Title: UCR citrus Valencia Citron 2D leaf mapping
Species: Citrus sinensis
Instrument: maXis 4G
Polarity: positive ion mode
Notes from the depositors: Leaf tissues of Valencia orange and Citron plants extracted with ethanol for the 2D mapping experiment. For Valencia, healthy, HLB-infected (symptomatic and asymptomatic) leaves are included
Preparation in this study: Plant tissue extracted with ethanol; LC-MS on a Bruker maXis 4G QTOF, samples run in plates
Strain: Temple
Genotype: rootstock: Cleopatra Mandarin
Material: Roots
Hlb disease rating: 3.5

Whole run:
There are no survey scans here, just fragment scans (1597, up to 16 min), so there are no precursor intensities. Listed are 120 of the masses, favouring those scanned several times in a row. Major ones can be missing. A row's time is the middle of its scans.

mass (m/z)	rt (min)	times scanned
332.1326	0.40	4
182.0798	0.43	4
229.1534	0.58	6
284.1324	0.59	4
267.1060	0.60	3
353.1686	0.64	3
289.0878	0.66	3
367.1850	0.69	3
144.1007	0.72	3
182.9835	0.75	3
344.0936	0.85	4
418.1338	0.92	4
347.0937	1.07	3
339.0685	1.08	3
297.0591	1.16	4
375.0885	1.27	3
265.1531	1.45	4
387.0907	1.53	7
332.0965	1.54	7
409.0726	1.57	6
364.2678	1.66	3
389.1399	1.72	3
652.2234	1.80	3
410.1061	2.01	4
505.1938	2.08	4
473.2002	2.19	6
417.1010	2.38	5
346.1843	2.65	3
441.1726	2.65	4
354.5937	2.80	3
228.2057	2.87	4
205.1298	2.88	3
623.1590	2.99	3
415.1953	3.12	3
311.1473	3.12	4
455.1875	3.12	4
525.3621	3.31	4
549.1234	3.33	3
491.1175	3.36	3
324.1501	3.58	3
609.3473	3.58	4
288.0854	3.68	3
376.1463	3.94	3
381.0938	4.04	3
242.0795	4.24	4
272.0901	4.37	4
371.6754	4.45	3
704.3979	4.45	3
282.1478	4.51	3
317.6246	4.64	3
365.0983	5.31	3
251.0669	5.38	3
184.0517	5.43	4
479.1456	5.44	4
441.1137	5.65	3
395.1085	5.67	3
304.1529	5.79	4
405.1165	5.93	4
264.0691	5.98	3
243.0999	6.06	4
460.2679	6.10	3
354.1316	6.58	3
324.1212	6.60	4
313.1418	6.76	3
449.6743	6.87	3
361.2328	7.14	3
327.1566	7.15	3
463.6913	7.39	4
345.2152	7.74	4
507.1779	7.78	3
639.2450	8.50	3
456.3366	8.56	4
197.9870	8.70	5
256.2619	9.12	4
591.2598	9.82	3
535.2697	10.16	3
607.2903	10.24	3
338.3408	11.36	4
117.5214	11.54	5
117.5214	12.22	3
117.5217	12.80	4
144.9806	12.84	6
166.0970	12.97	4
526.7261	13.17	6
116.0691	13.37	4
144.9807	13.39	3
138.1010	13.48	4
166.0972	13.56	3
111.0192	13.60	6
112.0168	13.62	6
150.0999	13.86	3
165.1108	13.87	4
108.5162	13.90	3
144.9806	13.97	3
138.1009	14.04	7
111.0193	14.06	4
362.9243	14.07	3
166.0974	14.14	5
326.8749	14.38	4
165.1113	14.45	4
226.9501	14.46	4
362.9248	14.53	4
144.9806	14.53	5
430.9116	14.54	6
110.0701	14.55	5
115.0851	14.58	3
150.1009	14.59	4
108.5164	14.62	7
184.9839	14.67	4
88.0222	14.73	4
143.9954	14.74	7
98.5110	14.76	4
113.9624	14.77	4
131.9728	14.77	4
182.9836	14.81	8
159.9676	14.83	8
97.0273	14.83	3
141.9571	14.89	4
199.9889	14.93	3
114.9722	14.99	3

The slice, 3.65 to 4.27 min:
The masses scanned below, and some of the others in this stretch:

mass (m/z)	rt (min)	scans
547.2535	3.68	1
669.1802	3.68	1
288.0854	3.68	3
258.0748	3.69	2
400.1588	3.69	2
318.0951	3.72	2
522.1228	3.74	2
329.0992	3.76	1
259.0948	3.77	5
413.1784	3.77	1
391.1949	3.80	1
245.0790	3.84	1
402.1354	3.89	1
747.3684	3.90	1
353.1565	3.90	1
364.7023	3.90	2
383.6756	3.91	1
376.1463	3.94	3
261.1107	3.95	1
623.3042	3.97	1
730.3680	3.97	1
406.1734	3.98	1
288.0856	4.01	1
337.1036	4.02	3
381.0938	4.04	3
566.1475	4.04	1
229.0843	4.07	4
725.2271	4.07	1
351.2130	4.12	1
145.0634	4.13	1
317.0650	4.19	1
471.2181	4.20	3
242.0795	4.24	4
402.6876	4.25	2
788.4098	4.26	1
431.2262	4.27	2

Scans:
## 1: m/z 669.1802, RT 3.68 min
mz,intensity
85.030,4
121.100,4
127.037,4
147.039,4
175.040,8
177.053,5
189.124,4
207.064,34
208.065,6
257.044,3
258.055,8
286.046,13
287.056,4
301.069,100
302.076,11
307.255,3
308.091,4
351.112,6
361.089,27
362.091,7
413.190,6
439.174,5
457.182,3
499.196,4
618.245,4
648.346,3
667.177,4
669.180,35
Likely formula C33H32O15 ([M+H]+, ion C33H33O15+). Confidence 0.91. Class: Flavonoids.
Annotated peaks:
439.174 C25H27O7+
361.089 C18H17O8+
302.076 C16H14O6+•
301.069 C16H13O6+
286.046 C15H10O6+•
207.064 C11H11O4+
177.053 C10H9O3+
Candidates for C33H32O15 [M+H]+, with the chance of each:
COc1cc(-c2cc(=O)c3c(O)cc(OC4OC(COC(=O)C=Cc5cc(OC)c(O)c(OC)c5)C(O)C(O)C4O)cc3o2)ccc1O (in silico) 15%
COc1cc(C=CC(=O)OCC2OC(Oc3cc4oc(-c5ccc(O)cc5)cc(=O)c4c(O)c3OC)C(O)C(O)C2O)cc(OC)c1O 5%
COc1cc(C=CC(=O)OCC2OC(Oc3cc(OC)c4c(=O)cc(-c5ccc(O)c(O)c5)oc4c3)C(O)C(O)C2O)cc(OC)c1O (in silico) 4%
other 76%

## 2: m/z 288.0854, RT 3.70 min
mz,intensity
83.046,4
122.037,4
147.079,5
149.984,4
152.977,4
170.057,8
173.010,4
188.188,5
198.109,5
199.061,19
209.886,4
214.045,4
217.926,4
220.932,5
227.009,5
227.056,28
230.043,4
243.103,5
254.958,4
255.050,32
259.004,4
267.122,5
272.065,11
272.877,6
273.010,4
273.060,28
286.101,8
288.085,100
Likely formula C15H13NO5 ([M+H]+, ion C15H14NO5+). Confidence 0.80.
Annotated peaks:
288.085 C15H14NO5+ precursor
273.060 C14H11NO5+•
272.065 C15H12O5+•
255.050 C14H9NO4+•
230.043 C12H8NO4+ (C3H6O lost)
227.056 C13H9NO3+•
199.061 C12H9NO2+•
170.057 C8H10O4+•
147.079 C10H11O+
Candidates for C15H13NO5 [M+H]+, with the chance of each:
1,3,5-trihydroxy-2-methoxy-10-methylacridin-9-one, COc1c(O)cc2c(c1O)c(=O)c1cccc(O)c1n2C 14%
Paecilomycone C, COc1cc(O)c2c(N)c(O)c(O)c3c2c1C(C)=CC3=O 5%
6-hydroxy-2,7-dimethoxy-9-methylcarbazole-1,4-dione, COC1=CC(=O)c2c(n(C)c3cc(OC)c(O)cc23)C1=O 4%
other 77%

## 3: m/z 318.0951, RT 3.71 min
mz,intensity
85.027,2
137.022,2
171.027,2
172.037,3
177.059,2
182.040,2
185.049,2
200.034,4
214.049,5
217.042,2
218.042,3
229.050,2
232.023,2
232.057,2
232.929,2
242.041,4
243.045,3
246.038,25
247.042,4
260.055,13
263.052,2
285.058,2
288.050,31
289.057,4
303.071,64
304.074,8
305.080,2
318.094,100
Likely formula C16H15NO6 ([M+H]+, ion C16H16NO6+). Confidence 0.96.
Annotated peaks:
318.094 C16H16NO6+ precursor
303.071 C15H13NO6+•
288.050 C14H10NO6+ (C2H6 lost)
260.055 C13H10NO5+ (C3H6O lost)
246.038 C12H8NO5+ (C4H8O lost)
218.042 C11H8NO4+
214.049 C12H8NO3+
200.034 C11H6NO3+
172.037 C10H6NO2+

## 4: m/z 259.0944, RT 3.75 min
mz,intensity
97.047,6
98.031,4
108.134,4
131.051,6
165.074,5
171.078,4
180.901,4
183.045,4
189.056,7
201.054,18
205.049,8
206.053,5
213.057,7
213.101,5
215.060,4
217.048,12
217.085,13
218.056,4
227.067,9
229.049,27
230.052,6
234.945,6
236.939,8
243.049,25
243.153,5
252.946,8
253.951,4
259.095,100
Likely formula C15H14O4 ([M+H]+, ion C15H15O4+).

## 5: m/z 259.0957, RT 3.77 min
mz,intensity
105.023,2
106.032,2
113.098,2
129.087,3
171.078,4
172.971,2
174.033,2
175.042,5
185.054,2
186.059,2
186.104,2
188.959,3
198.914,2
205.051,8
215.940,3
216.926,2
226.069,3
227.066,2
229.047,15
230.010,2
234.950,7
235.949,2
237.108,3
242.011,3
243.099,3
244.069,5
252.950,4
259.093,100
Tentative composition C15H15O4+.

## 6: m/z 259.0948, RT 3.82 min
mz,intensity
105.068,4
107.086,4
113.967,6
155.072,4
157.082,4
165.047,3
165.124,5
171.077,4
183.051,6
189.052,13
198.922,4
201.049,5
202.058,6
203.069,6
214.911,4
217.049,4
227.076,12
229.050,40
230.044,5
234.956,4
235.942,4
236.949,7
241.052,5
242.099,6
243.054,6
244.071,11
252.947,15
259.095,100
Tentative composition C15H15O4+.

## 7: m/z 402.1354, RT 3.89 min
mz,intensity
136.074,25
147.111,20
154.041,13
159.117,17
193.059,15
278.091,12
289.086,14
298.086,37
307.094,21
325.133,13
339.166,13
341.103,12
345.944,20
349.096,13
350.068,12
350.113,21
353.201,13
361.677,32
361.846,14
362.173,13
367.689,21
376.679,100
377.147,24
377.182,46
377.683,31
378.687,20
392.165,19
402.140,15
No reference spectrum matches. Formula: undetermined. Low-mass fragments fit 159.117 C12H15+, 147.111 C6H15N2O2+.

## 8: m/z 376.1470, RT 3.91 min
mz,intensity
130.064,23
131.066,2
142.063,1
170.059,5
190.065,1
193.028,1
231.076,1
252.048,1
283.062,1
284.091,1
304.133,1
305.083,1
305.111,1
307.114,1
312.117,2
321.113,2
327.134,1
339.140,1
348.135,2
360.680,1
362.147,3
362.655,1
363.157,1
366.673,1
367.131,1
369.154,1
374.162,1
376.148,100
Tentative composition C22H22N3OS+. A better scan would help confirm this. Confidence 0.66.
Annotated peaks:
376.148 C22H22N3OS+ precursor
170.059 C11H8NO+
130.064 C9H8N+

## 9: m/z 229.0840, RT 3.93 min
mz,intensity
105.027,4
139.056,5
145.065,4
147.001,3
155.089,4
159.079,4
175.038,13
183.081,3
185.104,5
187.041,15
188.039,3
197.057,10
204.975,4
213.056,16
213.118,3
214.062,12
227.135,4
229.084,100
Likely formula C14H12O3 ([M+H]+, ion C14H13O3+).

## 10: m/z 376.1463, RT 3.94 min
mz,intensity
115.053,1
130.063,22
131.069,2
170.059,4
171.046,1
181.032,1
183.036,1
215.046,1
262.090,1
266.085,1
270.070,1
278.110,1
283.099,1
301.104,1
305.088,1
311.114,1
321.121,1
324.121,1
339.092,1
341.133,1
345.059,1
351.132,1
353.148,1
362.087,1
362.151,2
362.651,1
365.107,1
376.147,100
Tentative composition C22H22N3OS+. A better scan would help confirm this. Confidence 0.71.
Annotated peaks:
376.147 C22H22N3OS+ precursor
301.104 C21H17S+ (CH5N3O lost)
170.059 C11H8NO+
130.063 C9H8N+

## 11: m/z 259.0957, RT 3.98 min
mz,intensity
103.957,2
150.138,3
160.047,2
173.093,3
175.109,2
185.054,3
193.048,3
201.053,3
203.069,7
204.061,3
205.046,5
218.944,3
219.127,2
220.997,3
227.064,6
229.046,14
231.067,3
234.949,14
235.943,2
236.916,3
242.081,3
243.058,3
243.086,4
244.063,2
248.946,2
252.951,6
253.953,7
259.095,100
Tentative composition C15H15O4+.

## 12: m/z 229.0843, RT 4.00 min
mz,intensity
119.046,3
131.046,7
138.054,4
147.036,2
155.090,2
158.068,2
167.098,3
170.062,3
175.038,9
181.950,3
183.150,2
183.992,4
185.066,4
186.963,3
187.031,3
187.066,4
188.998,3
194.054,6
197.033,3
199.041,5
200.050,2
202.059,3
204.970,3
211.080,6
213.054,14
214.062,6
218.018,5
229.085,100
Ion formula C14H13O3+; adduct and structure open.

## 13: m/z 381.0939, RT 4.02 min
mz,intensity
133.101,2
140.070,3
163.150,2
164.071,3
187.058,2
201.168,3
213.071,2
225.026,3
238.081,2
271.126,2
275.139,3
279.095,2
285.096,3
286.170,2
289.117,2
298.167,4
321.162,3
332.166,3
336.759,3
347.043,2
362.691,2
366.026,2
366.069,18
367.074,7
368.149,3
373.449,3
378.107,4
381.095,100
Tentative composition C21H17O7+.

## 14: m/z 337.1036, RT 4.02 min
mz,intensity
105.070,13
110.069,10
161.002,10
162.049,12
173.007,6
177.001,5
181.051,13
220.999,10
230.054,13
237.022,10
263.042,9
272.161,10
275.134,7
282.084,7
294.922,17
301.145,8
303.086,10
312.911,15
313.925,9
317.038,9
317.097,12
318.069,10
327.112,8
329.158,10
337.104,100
Tentative composition C18H18NaO5+. A better scan would help confirm this.

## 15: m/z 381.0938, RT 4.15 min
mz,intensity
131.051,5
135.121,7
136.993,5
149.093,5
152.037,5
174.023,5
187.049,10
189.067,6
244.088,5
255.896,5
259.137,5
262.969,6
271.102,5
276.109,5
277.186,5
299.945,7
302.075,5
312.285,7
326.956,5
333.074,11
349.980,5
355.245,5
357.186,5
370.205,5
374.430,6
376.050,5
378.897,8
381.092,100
Tentative composition C19H18NaO7+. A better scan would help confirm this.

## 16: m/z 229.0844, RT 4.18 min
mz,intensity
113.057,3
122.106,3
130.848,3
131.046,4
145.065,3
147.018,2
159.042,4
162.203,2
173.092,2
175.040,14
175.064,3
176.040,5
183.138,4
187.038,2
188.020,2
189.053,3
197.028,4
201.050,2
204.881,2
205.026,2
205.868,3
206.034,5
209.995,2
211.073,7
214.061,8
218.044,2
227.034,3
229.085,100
Ion formula C14H13O3+; adduct and structure open.

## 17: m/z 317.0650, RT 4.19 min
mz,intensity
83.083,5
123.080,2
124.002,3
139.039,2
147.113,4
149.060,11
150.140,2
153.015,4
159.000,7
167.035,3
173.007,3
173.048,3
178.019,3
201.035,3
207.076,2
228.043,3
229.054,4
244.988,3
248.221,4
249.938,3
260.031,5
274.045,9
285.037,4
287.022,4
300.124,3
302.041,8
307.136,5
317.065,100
Tentative composition C16H13O7+.

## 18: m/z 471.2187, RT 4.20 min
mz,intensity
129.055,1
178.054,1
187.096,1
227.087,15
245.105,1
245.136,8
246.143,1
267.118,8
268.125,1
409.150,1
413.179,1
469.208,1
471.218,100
Tentative composition C21H36NaO10+. Confidence 0.68.
Annotated peaks:
471.218 C21H36NaO10+ precursor
267.118 C12H20NaO5+
245.136 C12H21O5+
227.087 C9H16NaO5+
187.096 C9H15O4+
Candidates for C21H36O10 [M+Na]+, with the chance of each:
CC(O)COC(=O)CCCCC(=O)OCC(C)OC(=O)CCCCC(=O)OCC(C)O (in silico) 8%
CC(COC(=O)CCCCC(=O)OCCCO)OC(=O)CCCCC(=O)OCCCO (in silico) 4%
other 88%

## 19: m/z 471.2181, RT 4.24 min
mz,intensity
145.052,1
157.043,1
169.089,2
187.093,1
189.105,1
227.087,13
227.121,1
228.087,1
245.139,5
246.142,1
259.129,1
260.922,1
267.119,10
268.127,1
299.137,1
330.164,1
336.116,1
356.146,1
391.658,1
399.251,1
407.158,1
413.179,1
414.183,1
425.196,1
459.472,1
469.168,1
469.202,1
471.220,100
Tentative composition C21H36NaO10+. Confidence 0.68.
Annotated peaks:
471.220 C21H36NaO10+ precursor
227.087 C9H16NaO5+
187.093 C7H16NaO4+
Candidates for C21H36O10 [M+Na]+, with the chance of each:
CC(O)COC(=O)CCCCC(=O)OCC(C)OC(=O)CCCCC(=O)OCC(C)O (in silico) 8%
CC(COC(=O)CCCCC(=O)OCCCO)OC(=O)CCCCC(=O)OCCCO (in silico) 4%
other 88%

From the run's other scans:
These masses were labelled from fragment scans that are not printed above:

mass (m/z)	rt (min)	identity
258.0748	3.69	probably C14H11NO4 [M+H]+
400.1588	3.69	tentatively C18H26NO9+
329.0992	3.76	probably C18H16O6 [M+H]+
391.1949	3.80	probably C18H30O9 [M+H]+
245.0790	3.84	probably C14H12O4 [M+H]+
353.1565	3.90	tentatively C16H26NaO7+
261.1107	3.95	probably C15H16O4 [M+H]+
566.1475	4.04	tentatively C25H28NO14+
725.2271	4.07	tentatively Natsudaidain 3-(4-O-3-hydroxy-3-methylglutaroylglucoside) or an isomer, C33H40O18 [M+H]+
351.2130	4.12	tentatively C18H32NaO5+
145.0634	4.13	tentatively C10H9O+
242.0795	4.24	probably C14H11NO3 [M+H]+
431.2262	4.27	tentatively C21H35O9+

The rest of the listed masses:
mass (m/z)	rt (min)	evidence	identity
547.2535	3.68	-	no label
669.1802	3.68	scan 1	probably C33H32O15 [M+H]+
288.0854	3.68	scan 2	probably C15H13NO5 [M+H]+
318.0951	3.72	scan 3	probably C16H15NO6 [M+H]+
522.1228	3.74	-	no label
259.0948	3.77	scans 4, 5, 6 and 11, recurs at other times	probably C15H14O4 [M+H]+ (perhaps background, or a peak's tail)
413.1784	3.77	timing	probably [M+Na]+ of the molecule that gives 391.1949 (C18H30O9)
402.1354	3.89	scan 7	no label
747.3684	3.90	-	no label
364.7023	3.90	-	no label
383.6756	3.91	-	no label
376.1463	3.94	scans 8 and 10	tentatively C22H22N3OS+
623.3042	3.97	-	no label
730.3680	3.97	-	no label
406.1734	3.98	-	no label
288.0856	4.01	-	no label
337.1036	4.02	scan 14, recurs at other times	tentatively C18H18NaO5+ (perhaps background, or a peak's tail)
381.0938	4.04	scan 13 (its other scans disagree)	tentatively C21H17O7+
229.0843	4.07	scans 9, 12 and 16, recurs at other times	probably C14H12O3 [M+H]+ (perhaps background, or a peak's tail)
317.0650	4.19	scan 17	tentatively C16H13O7+
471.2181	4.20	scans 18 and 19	tentatively C21H36NaO10+
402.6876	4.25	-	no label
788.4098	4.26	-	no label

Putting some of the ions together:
- At 3.80 min, 2 masses probably come from one molecule, C18H30O9: 391.1949 [M+H]+ and 413.1784 [M+Na]+.